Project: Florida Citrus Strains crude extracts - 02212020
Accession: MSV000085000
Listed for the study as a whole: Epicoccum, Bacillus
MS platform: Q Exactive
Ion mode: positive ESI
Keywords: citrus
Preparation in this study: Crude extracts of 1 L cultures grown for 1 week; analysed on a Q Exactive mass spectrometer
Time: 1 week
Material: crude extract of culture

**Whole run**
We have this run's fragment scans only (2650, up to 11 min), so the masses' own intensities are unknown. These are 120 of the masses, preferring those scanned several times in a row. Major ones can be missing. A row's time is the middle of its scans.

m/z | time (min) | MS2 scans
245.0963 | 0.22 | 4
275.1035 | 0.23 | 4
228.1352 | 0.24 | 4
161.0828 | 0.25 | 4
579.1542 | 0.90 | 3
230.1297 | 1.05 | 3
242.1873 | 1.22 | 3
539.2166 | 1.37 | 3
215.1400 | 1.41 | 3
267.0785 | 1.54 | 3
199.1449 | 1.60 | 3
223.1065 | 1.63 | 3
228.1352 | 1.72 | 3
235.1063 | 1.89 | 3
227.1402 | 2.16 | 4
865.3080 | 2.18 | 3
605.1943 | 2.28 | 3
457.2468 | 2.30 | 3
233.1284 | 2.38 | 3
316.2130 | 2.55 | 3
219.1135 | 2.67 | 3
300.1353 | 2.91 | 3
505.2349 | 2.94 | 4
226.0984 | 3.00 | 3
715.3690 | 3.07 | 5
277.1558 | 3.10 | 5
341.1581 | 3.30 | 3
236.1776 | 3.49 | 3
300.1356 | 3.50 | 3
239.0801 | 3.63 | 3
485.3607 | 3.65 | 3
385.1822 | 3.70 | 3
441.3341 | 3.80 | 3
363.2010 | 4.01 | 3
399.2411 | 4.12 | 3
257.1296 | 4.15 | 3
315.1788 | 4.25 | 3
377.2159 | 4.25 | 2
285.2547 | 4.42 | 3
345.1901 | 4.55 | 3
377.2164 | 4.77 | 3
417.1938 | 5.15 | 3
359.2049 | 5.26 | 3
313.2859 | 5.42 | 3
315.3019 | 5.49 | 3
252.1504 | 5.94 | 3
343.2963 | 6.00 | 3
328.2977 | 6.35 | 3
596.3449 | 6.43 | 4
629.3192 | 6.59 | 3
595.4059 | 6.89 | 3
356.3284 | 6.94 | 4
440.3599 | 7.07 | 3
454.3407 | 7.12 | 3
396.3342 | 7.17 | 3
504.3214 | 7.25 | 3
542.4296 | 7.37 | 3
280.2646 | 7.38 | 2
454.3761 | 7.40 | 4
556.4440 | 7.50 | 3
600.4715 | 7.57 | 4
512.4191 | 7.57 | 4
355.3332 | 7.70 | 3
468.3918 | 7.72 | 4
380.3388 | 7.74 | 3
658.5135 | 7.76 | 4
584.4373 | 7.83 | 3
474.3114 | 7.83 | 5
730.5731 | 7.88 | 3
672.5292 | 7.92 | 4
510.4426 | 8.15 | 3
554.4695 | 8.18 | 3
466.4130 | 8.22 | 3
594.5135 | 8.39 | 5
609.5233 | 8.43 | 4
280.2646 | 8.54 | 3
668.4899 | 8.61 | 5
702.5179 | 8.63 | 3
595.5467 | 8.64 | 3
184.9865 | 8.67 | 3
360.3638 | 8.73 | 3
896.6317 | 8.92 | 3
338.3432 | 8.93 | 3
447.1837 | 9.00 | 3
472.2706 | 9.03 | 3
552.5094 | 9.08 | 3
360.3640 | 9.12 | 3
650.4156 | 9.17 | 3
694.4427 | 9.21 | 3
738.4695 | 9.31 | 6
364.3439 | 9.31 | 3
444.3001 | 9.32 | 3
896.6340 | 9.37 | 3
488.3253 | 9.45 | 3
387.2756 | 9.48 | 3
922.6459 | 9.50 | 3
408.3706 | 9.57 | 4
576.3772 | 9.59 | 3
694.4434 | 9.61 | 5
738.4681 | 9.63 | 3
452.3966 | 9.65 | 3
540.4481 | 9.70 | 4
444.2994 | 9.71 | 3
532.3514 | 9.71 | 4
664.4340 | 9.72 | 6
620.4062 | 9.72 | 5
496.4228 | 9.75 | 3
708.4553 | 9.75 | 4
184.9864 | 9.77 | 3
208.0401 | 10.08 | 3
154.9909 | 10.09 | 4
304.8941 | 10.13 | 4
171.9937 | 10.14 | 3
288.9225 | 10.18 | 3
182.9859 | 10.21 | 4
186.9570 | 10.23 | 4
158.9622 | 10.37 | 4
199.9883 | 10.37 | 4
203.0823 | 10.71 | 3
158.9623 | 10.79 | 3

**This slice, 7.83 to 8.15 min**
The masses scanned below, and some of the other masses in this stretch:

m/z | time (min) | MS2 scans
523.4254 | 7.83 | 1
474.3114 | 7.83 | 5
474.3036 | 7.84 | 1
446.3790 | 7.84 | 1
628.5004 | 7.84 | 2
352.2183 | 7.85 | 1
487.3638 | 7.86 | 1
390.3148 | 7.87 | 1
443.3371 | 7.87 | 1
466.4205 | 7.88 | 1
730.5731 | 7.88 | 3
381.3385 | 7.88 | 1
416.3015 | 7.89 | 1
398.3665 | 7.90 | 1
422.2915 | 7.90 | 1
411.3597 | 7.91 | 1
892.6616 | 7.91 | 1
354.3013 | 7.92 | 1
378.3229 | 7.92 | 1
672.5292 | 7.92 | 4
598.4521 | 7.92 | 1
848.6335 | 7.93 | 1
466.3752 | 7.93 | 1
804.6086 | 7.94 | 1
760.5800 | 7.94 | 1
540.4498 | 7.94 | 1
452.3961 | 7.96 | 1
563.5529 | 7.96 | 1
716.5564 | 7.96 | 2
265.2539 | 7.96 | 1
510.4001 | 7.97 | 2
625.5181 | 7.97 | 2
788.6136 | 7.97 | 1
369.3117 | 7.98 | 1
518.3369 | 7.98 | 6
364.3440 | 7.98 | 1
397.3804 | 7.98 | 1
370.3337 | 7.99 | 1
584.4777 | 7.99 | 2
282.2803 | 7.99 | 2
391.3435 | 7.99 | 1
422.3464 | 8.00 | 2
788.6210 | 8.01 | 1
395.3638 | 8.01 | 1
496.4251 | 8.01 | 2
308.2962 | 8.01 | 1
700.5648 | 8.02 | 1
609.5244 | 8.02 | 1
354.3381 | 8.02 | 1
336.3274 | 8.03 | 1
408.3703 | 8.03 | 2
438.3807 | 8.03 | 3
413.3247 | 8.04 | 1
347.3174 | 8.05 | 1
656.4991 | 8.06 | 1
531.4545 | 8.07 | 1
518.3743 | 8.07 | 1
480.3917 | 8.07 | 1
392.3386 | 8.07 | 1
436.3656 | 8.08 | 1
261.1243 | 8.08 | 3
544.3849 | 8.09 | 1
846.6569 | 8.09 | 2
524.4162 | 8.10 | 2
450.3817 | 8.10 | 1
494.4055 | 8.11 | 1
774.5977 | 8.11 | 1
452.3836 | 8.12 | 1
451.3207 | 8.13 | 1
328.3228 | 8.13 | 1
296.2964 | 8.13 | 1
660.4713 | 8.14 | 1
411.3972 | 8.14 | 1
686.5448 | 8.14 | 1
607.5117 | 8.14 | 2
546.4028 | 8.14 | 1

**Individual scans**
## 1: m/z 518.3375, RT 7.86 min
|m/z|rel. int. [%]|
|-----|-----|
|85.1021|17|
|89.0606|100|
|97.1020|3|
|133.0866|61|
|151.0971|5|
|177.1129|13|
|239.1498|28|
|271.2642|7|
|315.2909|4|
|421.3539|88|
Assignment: Likely CCCCCCCCCCCCCOCCOCCOCCOCCOCCOS(=O)(=O)O or a close isomer (C23H48O9S, [M+NH4]+). (p = 0.70). Class: Organic sulfuric acids and derivatives.
Peak assignments:
  421.3539 C23H49O6+ (loss of H3NO3S)
  271.2642 C17H35O2+
  239.1498 C10H23O6+
  177.1129 C8H17O4+
  151.0971 C6H15O4+
  133.0866 C6H13O3+
  89.0606 C4H9O2+
  85.1021 C6H13+

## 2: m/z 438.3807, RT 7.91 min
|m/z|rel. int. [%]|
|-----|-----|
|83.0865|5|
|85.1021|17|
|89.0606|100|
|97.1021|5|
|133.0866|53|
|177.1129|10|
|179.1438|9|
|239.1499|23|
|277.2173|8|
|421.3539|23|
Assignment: C23H52NO6+; most likely C23H48O6 as [M+NH4]+. No structure assigned. (p = 0.97). Class: Organooxygen compounds.
Peak assignments:
  421.3539 C23H49O6+ (loss of NH3)
  239.1499 C10H23O6+ (loss of C13H29N)
  179.1438 C12H19O+
  97.1021 C7H13+
  85.1021 C6H13+
  83.0865 C6H11+

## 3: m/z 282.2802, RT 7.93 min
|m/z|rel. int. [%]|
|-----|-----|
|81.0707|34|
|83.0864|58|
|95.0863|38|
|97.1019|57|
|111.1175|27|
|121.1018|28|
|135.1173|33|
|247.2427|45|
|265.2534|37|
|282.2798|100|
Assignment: The ion is C18H36NO+. (p = 1.00). Class: Fatty Acyls.
Peak assignments:
  282.2798 C18H36NO+ (precursor)
  265.2534 C18H33O+ (loss of NH3)
  247.2427 C18H31+ (loss of H2O + NH3)
  135.1173 C10H15+
  121.1018 C9H13+
  111.1175 C8H15+ (loss of C10H21NO)
  97.1019 C7H13+ (loss of C11H23NO)
  95.0863 C7H11+ (loss of C11H25NO)
  83.0864 C6H11+ (loss of C12H25NO)
  81.0707 C6H9+

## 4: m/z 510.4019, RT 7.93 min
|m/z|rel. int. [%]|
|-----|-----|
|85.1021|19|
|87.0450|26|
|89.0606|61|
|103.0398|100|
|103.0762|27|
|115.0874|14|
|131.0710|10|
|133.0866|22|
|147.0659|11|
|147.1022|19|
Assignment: C26H56NO8+; most likely C26H52O8 as [M+NH4]+. No structure assigned. (p = 0.93).
Peak assignments:
  147.1022 C7H15O3+
  147.0659 C6H11O4+
  133.0866 C6H13O3+
  131.0710 C6H11O3+
  103.0762 C5H11O2+
  103.0398 C4H7O3+
  89.0606 C4H9O2+
  87.0450 C4H7O2+
  85.1021 C6H13+
Candidates for C26H52O8 [M+NH4]+, with the chance of each:
  0.13 CCCCCCCCCCCCCCOCCOCCOCCOCCOCCOCC(=O)O
  0.87 none of these

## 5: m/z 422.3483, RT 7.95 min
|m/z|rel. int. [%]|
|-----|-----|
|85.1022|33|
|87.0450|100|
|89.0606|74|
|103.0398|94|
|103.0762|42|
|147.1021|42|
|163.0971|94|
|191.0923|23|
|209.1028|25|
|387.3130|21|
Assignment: C22H48NO6+; most likely C22H44O6 as [M+NH4]+. No structure assigned. (p = 0.98).
Peak assignments:
  387.3130 C22H43O5+ (loss of H2O + NH3)
  209.1028 C8H17O6+
  191.0923 C8H15O5+
  163.0971 C7H15O4+
  147.1021 C7H15O3+
  103.0762 C5H11O2+
  103.0398 C4H7O3+
  87.0450 C4H7O2+
  85.1022 C6H13+
Candidates for C22H44O6 [M+NH4]+, with the chance of each:
  0.18 2-[2-[2-(2-tetradecoxyethoxy)ethoxy]ethoxy]acetic acid, CCCCCCCCCCCCCCOCCOCCOCCOCC(=O)O
  0.82 none of these

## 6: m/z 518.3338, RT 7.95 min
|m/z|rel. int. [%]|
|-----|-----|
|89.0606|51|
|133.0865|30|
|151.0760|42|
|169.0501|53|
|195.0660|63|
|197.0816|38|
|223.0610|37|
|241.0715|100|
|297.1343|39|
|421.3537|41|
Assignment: Best ion formula, uncertain: C26H48NO9+. (p = 0.61).
Peak assignments:
  241.0715 C11H13O6+
  223.0610 C11H11O5+
  197.0816 C10H13O4+
  195.0660 C10H11O4+
  169.0501 C8H9O4+
  151.0760 C9H11O2+
  133.0865 C6H13O3+
  89.0606 C4H9O2+

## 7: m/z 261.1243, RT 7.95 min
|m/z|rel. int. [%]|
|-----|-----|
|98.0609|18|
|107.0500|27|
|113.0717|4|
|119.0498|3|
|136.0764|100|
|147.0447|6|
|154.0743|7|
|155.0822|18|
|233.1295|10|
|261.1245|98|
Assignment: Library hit: cyclo(tyrosyl-prolyl); C14H16N2O3; [M+H]+; C12CCCN1C(=O)C(Cc1ccc(O)cc1)NC2=O. Belongs to Carboxylic acids and derivatives.
Peak assignments:
  261.1245 C14H17N2O3+ (precursor)
  233.1295 C13H17N2O2+ (loss of CO)
  155.0822 C7H11N2O2+ (loss of C7H6O)
  147.0447 C9H7O2+ (loss of C5H10N2O)
  136.0764 C8H10NO+ tyrosine immonium
  119.0498 C8H7O+ (loss of C6H10N2O2)
  113.0717 C5H9N2O+ (loss of C9H8O2)
  107.0500 C7H7O+ hydroxybenzyl
  98.0609 C5H8NO+ (loss of C9H9NO2)

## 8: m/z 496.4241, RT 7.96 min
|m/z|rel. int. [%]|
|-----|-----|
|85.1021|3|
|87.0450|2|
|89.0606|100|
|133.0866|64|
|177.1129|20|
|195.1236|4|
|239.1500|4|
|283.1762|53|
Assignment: C26H58NO7+; most likely C26H54O7 as [M+NH4]+. No structure assigned. (p = 0.92). Class: Organooxygen compounds.
Peak assignments:
  283.1762 C12H27O7+
  195.1236 C8H19O5+

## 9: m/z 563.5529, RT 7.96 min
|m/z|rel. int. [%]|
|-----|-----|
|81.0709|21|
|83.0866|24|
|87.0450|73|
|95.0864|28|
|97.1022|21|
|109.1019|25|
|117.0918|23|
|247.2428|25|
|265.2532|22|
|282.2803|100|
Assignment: The ion is C36H71N2O2+. (p = 0.98).
Peak assignments:
  282.2803 C18H36NO+
  265.2532 C18H33O+
  247.2428 C18H31+
  117.0918 C6H13O2+
  109.1019 C8H13+
  97.1022 C7H13+
  95.0864 C7H11+
  87.0450 C4H7O2+
  83.0866 C6H11+
  81.0709 C6H9+

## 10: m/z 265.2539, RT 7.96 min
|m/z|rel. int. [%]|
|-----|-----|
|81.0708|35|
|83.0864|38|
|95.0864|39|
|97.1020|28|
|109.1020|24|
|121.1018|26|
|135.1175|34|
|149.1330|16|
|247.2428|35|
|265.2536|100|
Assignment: The ion is C18H33O+. (p = 1.00).
Peak assignments:
  265.2536 C18H33O+ (precursor)
  247.2428 C18H31+ (loss of H2O)
  149.1330 C11H17+ (loss of C7H16O)
  135.1175 C10H15+ (loss of C8H18O)
  121.1018 C9H13+ (loss of C9H20O)
  109.1020 C8H13+ (loss of C10H20O)
  97.1020 C7H13+ (loss of C11H20O)
  95.0864 C7H11+ (loss of C11H22O)
  83.0864 C6H11+ (loss of C12H22O)
  81.0708 C6H9+ (loss of C12H24O)

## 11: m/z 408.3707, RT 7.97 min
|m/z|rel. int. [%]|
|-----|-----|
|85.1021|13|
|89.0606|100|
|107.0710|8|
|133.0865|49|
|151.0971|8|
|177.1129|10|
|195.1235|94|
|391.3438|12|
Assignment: Tentatively 2-[2-[2-(2-tetradecoxyethoxy)ethoxy]ethoxy]ethanol, CCCCCCCCCCCCCCOCCOCCOCCOCCO or a related isomer (C22H46O5, [M+NH4]+). (p = 0.64). Class: Organooxygen compounds.
Peak assignments:
  391.3438 C22H47O5+ (loss of NH3)
  195.1235 C8H19O5+
  151.0971 C6H15O4+
  107.0710 C4H11O3+
  85.1021 C6H13+

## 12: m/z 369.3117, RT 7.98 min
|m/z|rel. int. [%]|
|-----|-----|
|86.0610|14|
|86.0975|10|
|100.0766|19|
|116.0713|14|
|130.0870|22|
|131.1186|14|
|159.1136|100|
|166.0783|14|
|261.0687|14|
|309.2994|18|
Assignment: Formula candidates: C21H41N2O3+ 0.24. Small ions: 159.1136 C7H15N2O2+, 131.1186 C6H15N2O+, 130.0870 C6H12NO2+, 116.0713 C5H10NO2+, 100.0766 C5H10NO+, 86.0975 C5H12N+, 86.0610 C4H8NO+.

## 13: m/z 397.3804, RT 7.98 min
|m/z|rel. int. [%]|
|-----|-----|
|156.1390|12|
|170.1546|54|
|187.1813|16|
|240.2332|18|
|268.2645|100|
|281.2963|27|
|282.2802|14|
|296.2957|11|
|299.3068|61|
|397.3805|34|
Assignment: Best ion formula, uncertain: C24H49N2O2+. (p = 0.83).
Peak assignments:
  397.3805 C24H49N2O2+ (precursor)
  299.3068 C18H39N2O+ (loss of C6H10O)
  296.2957 C19H38NO+ (loss of C5H11NO)
  282.2802 C18H36NO+ (loss of C6H13NO)
  281.2963 C18H37N2+ (loss of C6H12O2)
  268.2645 C17H34NO+ (loss of C7H15NO)
  240.2332 C15H30NO+ (loss of C9H19NO)
  187.1813 C10H23N2O+
  170.1546 C10H20NO+
  156.1390 C9H18NO+

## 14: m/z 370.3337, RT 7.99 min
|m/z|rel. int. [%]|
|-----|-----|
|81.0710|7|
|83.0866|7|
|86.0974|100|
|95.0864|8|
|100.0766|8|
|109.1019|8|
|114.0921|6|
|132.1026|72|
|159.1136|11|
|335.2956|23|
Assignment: The ion is C22H44NO3+. (p = 1.00). Class: Carboxylic acids and derivatives.
Peak assignments:
  335.2956 C22H39O2+ (loss of H2O + NH3)
  132.1026 C6H14NO2+
  114.0921 C6H12NO+
  109.1019 C8H13+
  100.0766 C5H10NO+
  95.0864 C7H11+
  86.0974 C5H12N+
  83.0866 C6H11+
  81.0710 C6H9+

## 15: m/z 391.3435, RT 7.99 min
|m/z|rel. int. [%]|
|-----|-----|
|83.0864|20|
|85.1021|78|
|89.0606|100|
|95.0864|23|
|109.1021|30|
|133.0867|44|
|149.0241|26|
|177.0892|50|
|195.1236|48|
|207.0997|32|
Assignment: Elutes with scan 11, and the two masses fit one molecule, C22H46O5, as [M+NH4]+ there and [M+H]+ here. So this ion is probably C22H47O5+.
Peak assignments:
  195.1236 C8H19O5+ (loss of C14H28)
  109.1021 C8H13+
  95.0864 C7H11+
  85.1021 C6H13+
  83.0864 C6H11+
Candidates for C22H46O5 [M+H]+, with the chance of each:
  0.37 2-[2-[2-(2-tetradecoxyethoxy)ethoxy]ethoxy]ethanol, CCCCCCCCCCCCCCOCCOCCOCCOCCO
  0.63 none of these

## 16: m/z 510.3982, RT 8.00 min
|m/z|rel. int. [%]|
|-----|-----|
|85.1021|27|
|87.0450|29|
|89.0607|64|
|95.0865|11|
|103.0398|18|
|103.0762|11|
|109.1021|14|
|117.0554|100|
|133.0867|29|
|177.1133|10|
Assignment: Small ions: 133.0867 C6H13O3+, 117.0554 C5H9O3+, 109.1021 C8H13+, 103.0762 C5H11O2+, 103.0398 C4H7O3+, 95.0865 C7H11+, 89.0607 C4H9O2+, 87.0450 C4H7O2+, 85.1021 C6H13+. Often a marker: 133.0867 (polyethylene glycol unit), 89.0607 (polyethylene glycol unit); isomers are possible.

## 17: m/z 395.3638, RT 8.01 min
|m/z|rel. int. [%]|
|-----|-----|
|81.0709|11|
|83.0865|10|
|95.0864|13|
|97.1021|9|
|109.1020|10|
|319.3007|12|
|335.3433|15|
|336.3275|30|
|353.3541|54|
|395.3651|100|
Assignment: The ion is C24H47N2O2+. (p = 0.95).
Peak assignments:
  395.3651 C24H47N2O2+ (precursor)
  353.3541 C22H45N2O+ (loss of C2H2O)
  336.3275 C22H42NO+ (loss of C2H5NO)
  335.3433 C22H43N2+ (loss of C2H4O2)
  319.3007 C22H39O+ (loss of C2H8N2O)
  109.1020 C8H13+
  97.1021 C7H13+
  95.0864 C7H11+
  83.0865 C6H11+
  81.0709 C6H9+

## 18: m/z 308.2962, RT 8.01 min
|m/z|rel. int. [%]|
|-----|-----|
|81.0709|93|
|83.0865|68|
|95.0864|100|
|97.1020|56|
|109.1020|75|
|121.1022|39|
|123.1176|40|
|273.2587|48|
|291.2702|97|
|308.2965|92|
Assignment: C20H38NO+; most likely C20H37NO as [M+H]+. No structure assigned. (p = 0.88).
Peak assignments:
  308.2965 C20H38NO+ (precursor)
  291.2702 C20H35O+ (loss of NH3)
  273.2587 C20H33+ (loss of H2O + NH3)
  123.1176 C9H15+ (loss of C11H23NO)
  121.1022 C9H13+ (loss of C11H25NO)
  109.1020 C8H13+ (loss of C12H25NO)
  97.1020 C7H13+
  95.0864 C7H11+
  83.0865 C6H11+
  81.0709 C6H9+

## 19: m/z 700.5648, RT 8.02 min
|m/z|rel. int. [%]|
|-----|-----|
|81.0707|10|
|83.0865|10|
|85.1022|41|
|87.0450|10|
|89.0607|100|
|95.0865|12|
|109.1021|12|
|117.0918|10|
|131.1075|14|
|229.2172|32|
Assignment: Formula candidates: C40H79NO6P+ 0.35. Small ions: 131.1075 C7H15O2+, 117.0918 C6H13O2+, 109.1021 C8H13+, 95.0865 C7H11+, 89.0607 C4H9O2+, 87.0450 C4H7O2+, 85.1022 C6H13+, 83.0865 C6H11+, 81.0707 C6H9+. Often a marker: 89.0607 (polyethylene glycol unit); isomers are possible.

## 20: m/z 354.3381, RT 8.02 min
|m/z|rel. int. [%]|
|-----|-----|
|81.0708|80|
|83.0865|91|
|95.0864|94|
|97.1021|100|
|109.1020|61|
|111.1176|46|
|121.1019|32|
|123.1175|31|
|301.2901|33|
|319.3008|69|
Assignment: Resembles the [M+H]+ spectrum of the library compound (NCCCCCCCCCCCCCCCC(=O)C1CCCCC1, m/z 338.3417); the precursor differs by +O. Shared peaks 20, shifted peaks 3. That gives C22H43NO2 ([M+H]+). The formula is firmer than the structure.
Peak assignments:
  319.3008 C22H39O+ (loss of H2O + NH3)
  123.1175 C9H15+
  121.1019 C9H13+
  111.1176 C8H15+
  109.1020 C8H13+
  97.1021 C7H13+
  95.0864 C7H11+
  83.0865 C6H11+
  81.0708 C6H9+

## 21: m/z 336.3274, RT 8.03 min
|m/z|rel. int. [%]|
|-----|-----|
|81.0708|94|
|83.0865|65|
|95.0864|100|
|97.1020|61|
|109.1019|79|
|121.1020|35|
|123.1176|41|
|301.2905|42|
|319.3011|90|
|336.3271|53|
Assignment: Appears at about the same time as scan 20, and together they fit one molecule, C22H43NO2, as [M+H]+ there and [M+H-H2O]+ here. That would make the ion C22H42NO+.
Peak assignments:
  336.3271 C22H42NO+ (precursor)
  319.3011 C22H39O+ (loss of NH3)
  301.2905 C22H37+ (loss of H2O + NH3)
  123.1176 C9H15+
  121.1020 C9H13+
  109.1019 C8H13+
  97.1020 C7H13+
  95.0864 C7H11+
  83.0865 C6H11+
  81.0708 C6H9+

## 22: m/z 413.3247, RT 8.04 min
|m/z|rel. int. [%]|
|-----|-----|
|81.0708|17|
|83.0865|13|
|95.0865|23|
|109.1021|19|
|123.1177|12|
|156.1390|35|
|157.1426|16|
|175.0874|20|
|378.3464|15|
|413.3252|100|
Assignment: Appears at about the same time as scan 11, and the two masses fit one molecule, C22H46O5, as [M+NH4]+ there and [M+Na]+ here. So this ion is probably C22H46NaO5+.

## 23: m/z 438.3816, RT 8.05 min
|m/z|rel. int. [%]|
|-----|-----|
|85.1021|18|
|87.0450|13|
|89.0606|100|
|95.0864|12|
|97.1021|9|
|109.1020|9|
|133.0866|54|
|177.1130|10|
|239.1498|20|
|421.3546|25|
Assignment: C23H52NO6+; most likely C23H48O6 as [M+NH4]+. No structure assigned. (p = 0.94). Class: Organooxygen compounds.
Peak assignments:
  421.3546 C23H49O6+ (loss of NH3)
  239.1498 C10H23O6+ (loss of C13H29N)
  109.1020 C8H13+
  97.1021 C7H13+
  95.0864 C7H11+
  87.0450 C4H7O2+
  85.1021 C6H13+

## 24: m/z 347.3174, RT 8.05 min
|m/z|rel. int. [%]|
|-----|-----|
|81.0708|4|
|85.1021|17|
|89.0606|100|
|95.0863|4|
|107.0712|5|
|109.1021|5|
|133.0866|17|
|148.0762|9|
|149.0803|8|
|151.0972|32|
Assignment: Tentatively 2-[2-(2-tetradecoxyethoxy)ethoxy]ethanol, CCCCCCCCCCCCCCOCCOCCOCCO or a related isomer (C20H42O4, [M+H]+). (p = 0.52). Class: Organooxygen compounds.
Peak assignments:
  151.0972 C6H15O4+ (loss of C14H28)
  109.1021 C8H13+
  107.0712 C4H11O3+
  95.0863 C7H11+
  85.1021 C6H13+
Candidates for C20H42O4 [M+H]+, with the chance of each:
  0.41 2-[2-(2-tetradecoxyethoxy)ethoxy]ethanol, CCCCCCCCCCCCCCOCCOCCOCCO
  0.59 none of these

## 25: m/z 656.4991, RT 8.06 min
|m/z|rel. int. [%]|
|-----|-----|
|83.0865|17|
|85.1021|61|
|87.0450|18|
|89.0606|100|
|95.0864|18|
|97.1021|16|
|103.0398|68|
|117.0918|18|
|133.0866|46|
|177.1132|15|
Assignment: Small ions: 133.0866 C6H13O3+, 117.0918 C6H13O2+, 103.0398 C4H7O3+, 97.1021 C7H13+, 95.0864 C7H11+, 89.0606 C4H9O2+, 87.0450 C4H7O2+, 85.1021 C6H13+, 83.0865 C6H11+. Often a marker: 133.0866 (polyethylene glycol unit), 89.0606 (polyethylene glycol unit); isomers are possible.

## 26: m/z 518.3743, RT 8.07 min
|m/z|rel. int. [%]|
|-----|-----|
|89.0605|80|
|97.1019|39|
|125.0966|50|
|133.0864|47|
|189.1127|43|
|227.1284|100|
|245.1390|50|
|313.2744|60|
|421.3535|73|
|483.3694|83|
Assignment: Small ions: 133.0864 C6H13O3+, 125.0966 C8H13O+, 97.1019 C7H13+, 89.0605 C4H9O2+. Often a marker: 133.0864 (polyethylene glycol unit), 89.0605 (polyethylene glycol unit); isomers are possible.

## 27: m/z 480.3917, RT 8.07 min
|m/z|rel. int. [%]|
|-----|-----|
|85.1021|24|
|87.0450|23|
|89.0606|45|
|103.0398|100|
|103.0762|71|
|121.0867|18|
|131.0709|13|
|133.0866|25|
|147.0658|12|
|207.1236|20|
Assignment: Tentatively CCCCCCCCCCCCCCCOCCOCCOCCOCCOCC(=O)O or a related isomer (C25H50O7, [M+NH4]+). (p = 0.68).
Peak assignments:
  207.1236 C9H19O5+
  147.0658 C6H11O4+
  131.0709 C6H11O3+
  121.0867 C5H13O3+
  103.0762 C5H11O2+
  103.0398 C4H7O3+
  87.0450 C4H7O2+
  85.1021 C6H13+

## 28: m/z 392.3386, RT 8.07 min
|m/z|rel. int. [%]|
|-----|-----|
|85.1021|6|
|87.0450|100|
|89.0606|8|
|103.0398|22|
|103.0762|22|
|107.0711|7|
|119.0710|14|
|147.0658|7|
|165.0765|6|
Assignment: C21H46NO5+ fits the precursor's mass; [M+NH4]+ of C21H42O5. Structure not assigned.
Peak assignments:
  165.0765 C6H13O5+
  147.0658 C6H11O4+
  119.0710 C5H11O3+
  107.0711 C4H11O3+
  103.0762 C5H11O2+
  103.0398 C4H7O3+
  87.0450 C4H7O2+
  85.1021 C6H13+

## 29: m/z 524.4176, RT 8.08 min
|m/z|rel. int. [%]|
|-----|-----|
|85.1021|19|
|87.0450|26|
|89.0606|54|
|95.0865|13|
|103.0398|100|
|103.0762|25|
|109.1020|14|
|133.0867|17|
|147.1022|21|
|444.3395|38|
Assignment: C27H58NO8+; most likely C27H54O8 as [M+NH4]+. No structure assigned. (p = 0.96). Class: Carboxylic acids and derivatives.
Peak assignments:
  147.1022 C7H15O3+
  109.1020 C8H13+
  103.0762 C5H11O2+
  103.0398 C4H7O3+
  95.0865 C7H11+
  87.0450 C4H7O2+
  85.1021 C6H13+

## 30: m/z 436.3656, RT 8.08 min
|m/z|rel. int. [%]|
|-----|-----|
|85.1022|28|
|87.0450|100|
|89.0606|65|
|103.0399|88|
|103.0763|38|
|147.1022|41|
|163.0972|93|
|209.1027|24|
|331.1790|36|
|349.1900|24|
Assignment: C23H50NO6+; most likely C23H46O6 as [M+NH4]+. No structure assigned. (p = 0.88).
Peak assignments:
  209.1027 C8H17O6+
  163.0972 C7H15O4+
  147.1022 C7H15O3+
  103.0763 C5H11O2+
  103.0399 C4H7O3+
  87.0450 C4H7O2+
  85.1022 C6H13+
Candidates for C23H46O6 [M+NH4]+, with the chance of each:
  0.44 2-[2-[2-(2-pentadecoxyethoxy)ethoxy]ethoxy]acetic acid, CCCCCCCCCCCCCCCOCCOCCOCCOCC(=O)O
  0.56 none of these

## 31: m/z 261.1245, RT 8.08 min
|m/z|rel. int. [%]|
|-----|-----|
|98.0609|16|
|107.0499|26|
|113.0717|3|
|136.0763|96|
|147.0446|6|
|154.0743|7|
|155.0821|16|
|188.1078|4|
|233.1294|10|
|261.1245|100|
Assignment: Level 2: cyclo(tyrosyl-prolyl) | C14H16N2O3 | [M+H]+ | O=C1NC(Cc2ccc(O)cc2)C(=O)N2CCCC12. Belongs to Carboxylic acids and derivatives.
Peak assignments:
  261.1245 C14H17N2O3+ (precursor)
  233.1294 C13H17N2O2+ (loss of CO)
  188.1078 C12H14NO+ (loss of C2H3NO2)
  155.0821 C7H11N2O2+ (loss of C7H6O)
  147.0446 C9H7O2+ (loss of C5H10N2O)
  136.0763 C8H10NO+ tyrosine immonium
  113.0717 C5H9N2O+ (loss of C9H8O2)
  107.0499 C7H7O+ hydroxybenzyl
  98.0609 C5H8NO+ (loss of C9H9NO2)

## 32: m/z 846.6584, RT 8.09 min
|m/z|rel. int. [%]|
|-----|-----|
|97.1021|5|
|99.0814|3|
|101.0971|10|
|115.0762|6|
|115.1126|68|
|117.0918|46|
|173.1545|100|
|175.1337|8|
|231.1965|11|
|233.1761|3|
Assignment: C43H92NO14+; most likely C43H88O14 as [M+NH4]+. No structure assigned. (p = 0.84). Class: Organooxygen compounds.
Peak assignments:
  231.1965 C13H27O3+
  175.1337 C9H19O3+
  173.1545 C10H21O2+
  117.0918 C6H13O2+
  115.1126 C7H15O+
  115.0762 C6H11O2+
  101.0971 C6H13O+
  97.1021 C7H13+
Candidates for C43H88O14 [M+NH4]+, with the chance of each:
  0.17 CCCCOCC(C)OCC(C)OCC(C)OCC(C)OCC(C)OCC(C)OCC(C)OCC(C)OCC(C)OCC(C)OCC(C)OCC(C)OCC(C)O (in silico)
  0.09 CCCCOC(C)COC(C)COC(C)COC(C)COC(C)COC(C)COC(C)COC(C)COC(C)COC(C)COC(C)COC(C)COC(C)CO
  0.74 none of these

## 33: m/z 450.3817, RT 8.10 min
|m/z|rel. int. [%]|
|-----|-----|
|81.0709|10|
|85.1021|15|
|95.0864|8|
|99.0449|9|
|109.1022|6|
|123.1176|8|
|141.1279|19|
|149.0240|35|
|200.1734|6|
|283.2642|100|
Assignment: Small ions: 141.1279 C9H17O+, 123.1176 C9H15+, 109.1022 C8H13+, 99.0449 C5H7O2+, 95.0864 C7H11+, 85.1021 C6H13+, 81.0709 C6H9+.

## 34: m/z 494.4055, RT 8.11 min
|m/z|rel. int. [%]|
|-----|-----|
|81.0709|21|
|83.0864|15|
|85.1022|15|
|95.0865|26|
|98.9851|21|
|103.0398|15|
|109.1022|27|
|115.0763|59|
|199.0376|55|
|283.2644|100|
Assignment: Small ions: 115.0763 C6H11O2+, 109.1022 C8H13+, 103.0398 C4H7O3+, 95.0865 C7H11+, 85.1022 C6H13+, 83.0864 C6H11+, 81.0709 C6H9+.

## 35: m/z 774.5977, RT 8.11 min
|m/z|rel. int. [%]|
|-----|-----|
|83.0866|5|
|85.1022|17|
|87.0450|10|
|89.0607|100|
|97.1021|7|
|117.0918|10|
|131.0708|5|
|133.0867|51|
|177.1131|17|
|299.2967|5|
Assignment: C39H84NO13+; most likely C39H80O13 as [M+NH4]+. No structure assigned. (p = 0.99). Class: Organooxygen compounds.
Peak assignments:
  299.2967 C19H39O2+
  177.1131 C8H17O4+
  133.0867 C6H13O3+
  131.0708 C6H11O3+
  117.0918 C6H13O2+
  97.1021 C7H13+
  89.0607 C4H9O2+
  87.0450 C4H7O2+
  85.1022 C6H13+
  83.0866 C6H11+
Candidates for C39H80O13 [M+NH4]+, with the chance of each:
  0.49 CCCCCCCCCCCCCCCOCCOCCOCCOCCOCCOCCOCCOCCOCCOCCOCCOCCO
  0.51 none of these

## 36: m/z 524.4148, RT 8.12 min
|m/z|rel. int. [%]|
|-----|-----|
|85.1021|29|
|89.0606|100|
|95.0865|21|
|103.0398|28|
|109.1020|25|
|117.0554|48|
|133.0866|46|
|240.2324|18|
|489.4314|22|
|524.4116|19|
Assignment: C27H58NO8+; most likely C27H54O8 as [M+NH4]+. No structure assigned. (p = 0.94).
Peak assignments:
  117.0554 C5H9O3+
  109.1020 C8H13+
  103.0398 C4H7O3+
  95.0865 C7H11+
  85.1021 C6H13+
Candidates for C27H54O8 [M+NH4]+, with the chance of each:
  0.10 CCCCCCCCCCCCCOCCOCCOCCOCCOCCOCCC(=O)OC
  0.90 none of these

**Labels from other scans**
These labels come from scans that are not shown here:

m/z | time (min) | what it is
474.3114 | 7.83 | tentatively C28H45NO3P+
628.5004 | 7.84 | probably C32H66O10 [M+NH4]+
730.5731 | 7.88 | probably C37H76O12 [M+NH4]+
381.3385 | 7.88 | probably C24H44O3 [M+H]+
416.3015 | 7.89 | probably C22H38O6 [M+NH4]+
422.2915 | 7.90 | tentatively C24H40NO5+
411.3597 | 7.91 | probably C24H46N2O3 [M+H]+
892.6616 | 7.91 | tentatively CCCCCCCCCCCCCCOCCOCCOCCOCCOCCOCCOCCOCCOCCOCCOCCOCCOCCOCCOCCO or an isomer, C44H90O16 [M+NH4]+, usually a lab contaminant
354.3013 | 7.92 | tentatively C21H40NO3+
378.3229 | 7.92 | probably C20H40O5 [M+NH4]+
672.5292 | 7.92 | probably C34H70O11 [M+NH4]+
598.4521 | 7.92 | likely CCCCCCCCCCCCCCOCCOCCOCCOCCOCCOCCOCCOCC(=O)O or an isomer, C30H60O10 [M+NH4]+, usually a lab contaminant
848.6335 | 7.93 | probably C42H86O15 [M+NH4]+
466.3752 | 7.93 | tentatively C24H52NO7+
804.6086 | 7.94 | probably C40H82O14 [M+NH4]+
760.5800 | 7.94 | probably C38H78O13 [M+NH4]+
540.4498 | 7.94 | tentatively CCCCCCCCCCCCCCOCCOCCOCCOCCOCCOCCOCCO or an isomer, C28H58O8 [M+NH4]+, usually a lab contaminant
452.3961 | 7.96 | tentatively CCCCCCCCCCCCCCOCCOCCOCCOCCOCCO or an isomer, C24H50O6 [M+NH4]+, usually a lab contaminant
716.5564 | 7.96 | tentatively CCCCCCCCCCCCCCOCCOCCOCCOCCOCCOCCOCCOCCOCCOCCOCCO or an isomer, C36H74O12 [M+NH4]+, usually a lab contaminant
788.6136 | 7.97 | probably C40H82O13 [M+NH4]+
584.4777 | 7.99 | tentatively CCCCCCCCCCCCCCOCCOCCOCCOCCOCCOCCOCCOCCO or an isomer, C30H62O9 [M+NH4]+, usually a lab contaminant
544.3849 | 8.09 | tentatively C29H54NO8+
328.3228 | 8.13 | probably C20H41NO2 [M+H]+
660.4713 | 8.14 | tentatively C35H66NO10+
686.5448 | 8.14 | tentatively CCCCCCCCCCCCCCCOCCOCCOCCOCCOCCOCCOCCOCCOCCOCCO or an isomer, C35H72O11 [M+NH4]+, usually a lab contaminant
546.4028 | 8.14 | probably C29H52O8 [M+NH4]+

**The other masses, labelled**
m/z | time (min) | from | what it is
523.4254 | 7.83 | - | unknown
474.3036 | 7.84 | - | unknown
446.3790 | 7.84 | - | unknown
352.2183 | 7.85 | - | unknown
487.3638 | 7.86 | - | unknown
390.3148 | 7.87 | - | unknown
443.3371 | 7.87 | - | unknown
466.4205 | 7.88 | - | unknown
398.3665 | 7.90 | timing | probably [M+NH4]+ of the molecule that gives 381.3385 (C24H44O3)
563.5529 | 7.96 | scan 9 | C36H71N2O2+
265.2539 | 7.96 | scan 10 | C18H33O+
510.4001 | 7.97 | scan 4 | probably C26H52O8 [M+NH4]+
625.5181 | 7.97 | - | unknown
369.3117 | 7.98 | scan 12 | unknown
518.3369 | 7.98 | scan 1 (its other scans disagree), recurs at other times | likely CCCCCCCCCCCCCOCCOCCOCCOCCOCCOS(=O)(=O)O or an isomer, C23H48O9S [M+NH4]+, usually a lab contaminant (perhaps background, or a peak's tail)
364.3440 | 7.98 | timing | probably [M+NH4]+ of the molecule that gives 347.3174 (tentatively 2-[2-(2-tetradecoxyethoxy)ethoxy]ethanol or an isomer), usually a lab contaminant
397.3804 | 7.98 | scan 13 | tentatively C24H49N2O2+
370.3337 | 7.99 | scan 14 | C22H44NO3+
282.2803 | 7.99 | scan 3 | C18H36NO+
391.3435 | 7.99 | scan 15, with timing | probably [M+H]+ of the molecule that gives 408.3703 (C22H46O5), usually a lab contaminant
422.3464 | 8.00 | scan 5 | probably C22H44O6 [M+NH4]+
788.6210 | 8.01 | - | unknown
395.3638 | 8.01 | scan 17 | C24H47N2O2+
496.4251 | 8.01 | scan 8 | probably C26H54O7 [M+NH4]+
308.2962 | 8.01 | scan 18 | probably C20H37NO [M+H]+
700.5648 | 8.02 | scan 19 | unknown
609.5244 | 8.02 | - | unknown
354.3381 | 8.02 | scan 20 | probably C22H43NO2 [M+H]+
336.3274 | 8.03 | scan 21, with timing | probably [M+H-H2O]+ of the molecule that gives 354.3381 (C22H43NO2)
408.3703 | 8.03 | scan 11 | tentatively 2-[2-[2-(2-tetradecoxyethoxy)ethoxy]ethoxy]ethanol or an isomer, C22H46O5 [M+NH4]+, usually a lab contaminant
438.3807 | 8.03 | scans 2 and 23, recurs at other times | probably C23H48O6 [M+NH4]+ (perhaps background, or a peak's tail)
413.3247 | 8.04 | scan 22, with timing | probably [M+Na]+ of the molecule that gives 408.3703 (C22H46O5), usually a lab contaminant
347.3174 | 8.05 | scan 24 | tentatively 2-[2-(2-tetradecoxyethoxy)ethoxy]ethanol or an isomer, C20H42O4 [M+H]+, usually a lab contaminant
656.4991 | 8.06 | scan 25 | unknown
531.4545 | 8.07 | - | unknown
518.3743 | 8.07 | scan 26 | unknown
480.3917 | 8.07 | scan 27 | tentatively CCCCCCCCCCCCCCCOCCOCCOCCOCCOCC(=O)O or an isomer, C25H50O7 [M+NH4]+, usually a lab contaminant
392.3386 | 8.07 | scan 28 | probably C21H42O5 [M+NH4]+
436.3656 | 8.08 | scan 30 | probably C23H46O6 [M+NH4]+
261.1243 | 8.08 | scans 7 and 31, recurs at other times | putatively cyclo(tyrosyl-prolyl), C14H16N2O3 [M+H]+ (perhaps background, or a peak's tail)
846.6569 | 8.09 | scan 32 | probably C43H88O14 [M+NH4]+
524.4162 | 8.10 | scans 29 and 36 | probably C27H54O8 [M+NH4]+
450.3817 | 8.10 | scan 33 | unknown
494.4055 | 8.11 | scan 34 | unknown
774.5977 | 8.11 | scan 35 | probably C39H80O13 [M+NH4]+
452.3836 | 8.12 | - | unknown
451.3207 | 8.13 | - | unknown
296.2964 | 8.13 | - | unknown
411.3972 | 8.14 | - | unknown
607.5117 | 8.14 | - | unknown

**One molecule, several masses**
- At 7.88 min, 2 masses probably come from one molecule, C24H44O3: 381.3385 [M+H]+ and 398.3665 [M+NH4]+.
- At 8.02 min, 2 masses probably come from one molecule, C22H43NO2: 354.3381 [M+H]+ and 336.3274 [M+H-H2O]+.
- At 8.03 min, 3 masses probably come from one molecule, tentatively 2-[2-[2-(2-tetradecoxyethoxy)ethoxy]ethoxy]ethanol or an isomer (C22H46O5), usually a lab contaminant: 408.3703 [M+NH4]+, 391.3435 [M+H]+ and 413.3247 [M+Na]+.
- At 8.05 min, 2 masses probably come from one molecule, tentatively 2-[2-(2-tetradecoxyethoxy)ethoxy]ethanol or an isomer (C20H42O4), usually a lab contaminant: 347.3174 [M+H]+ and 364.3440 [M+NH4]+.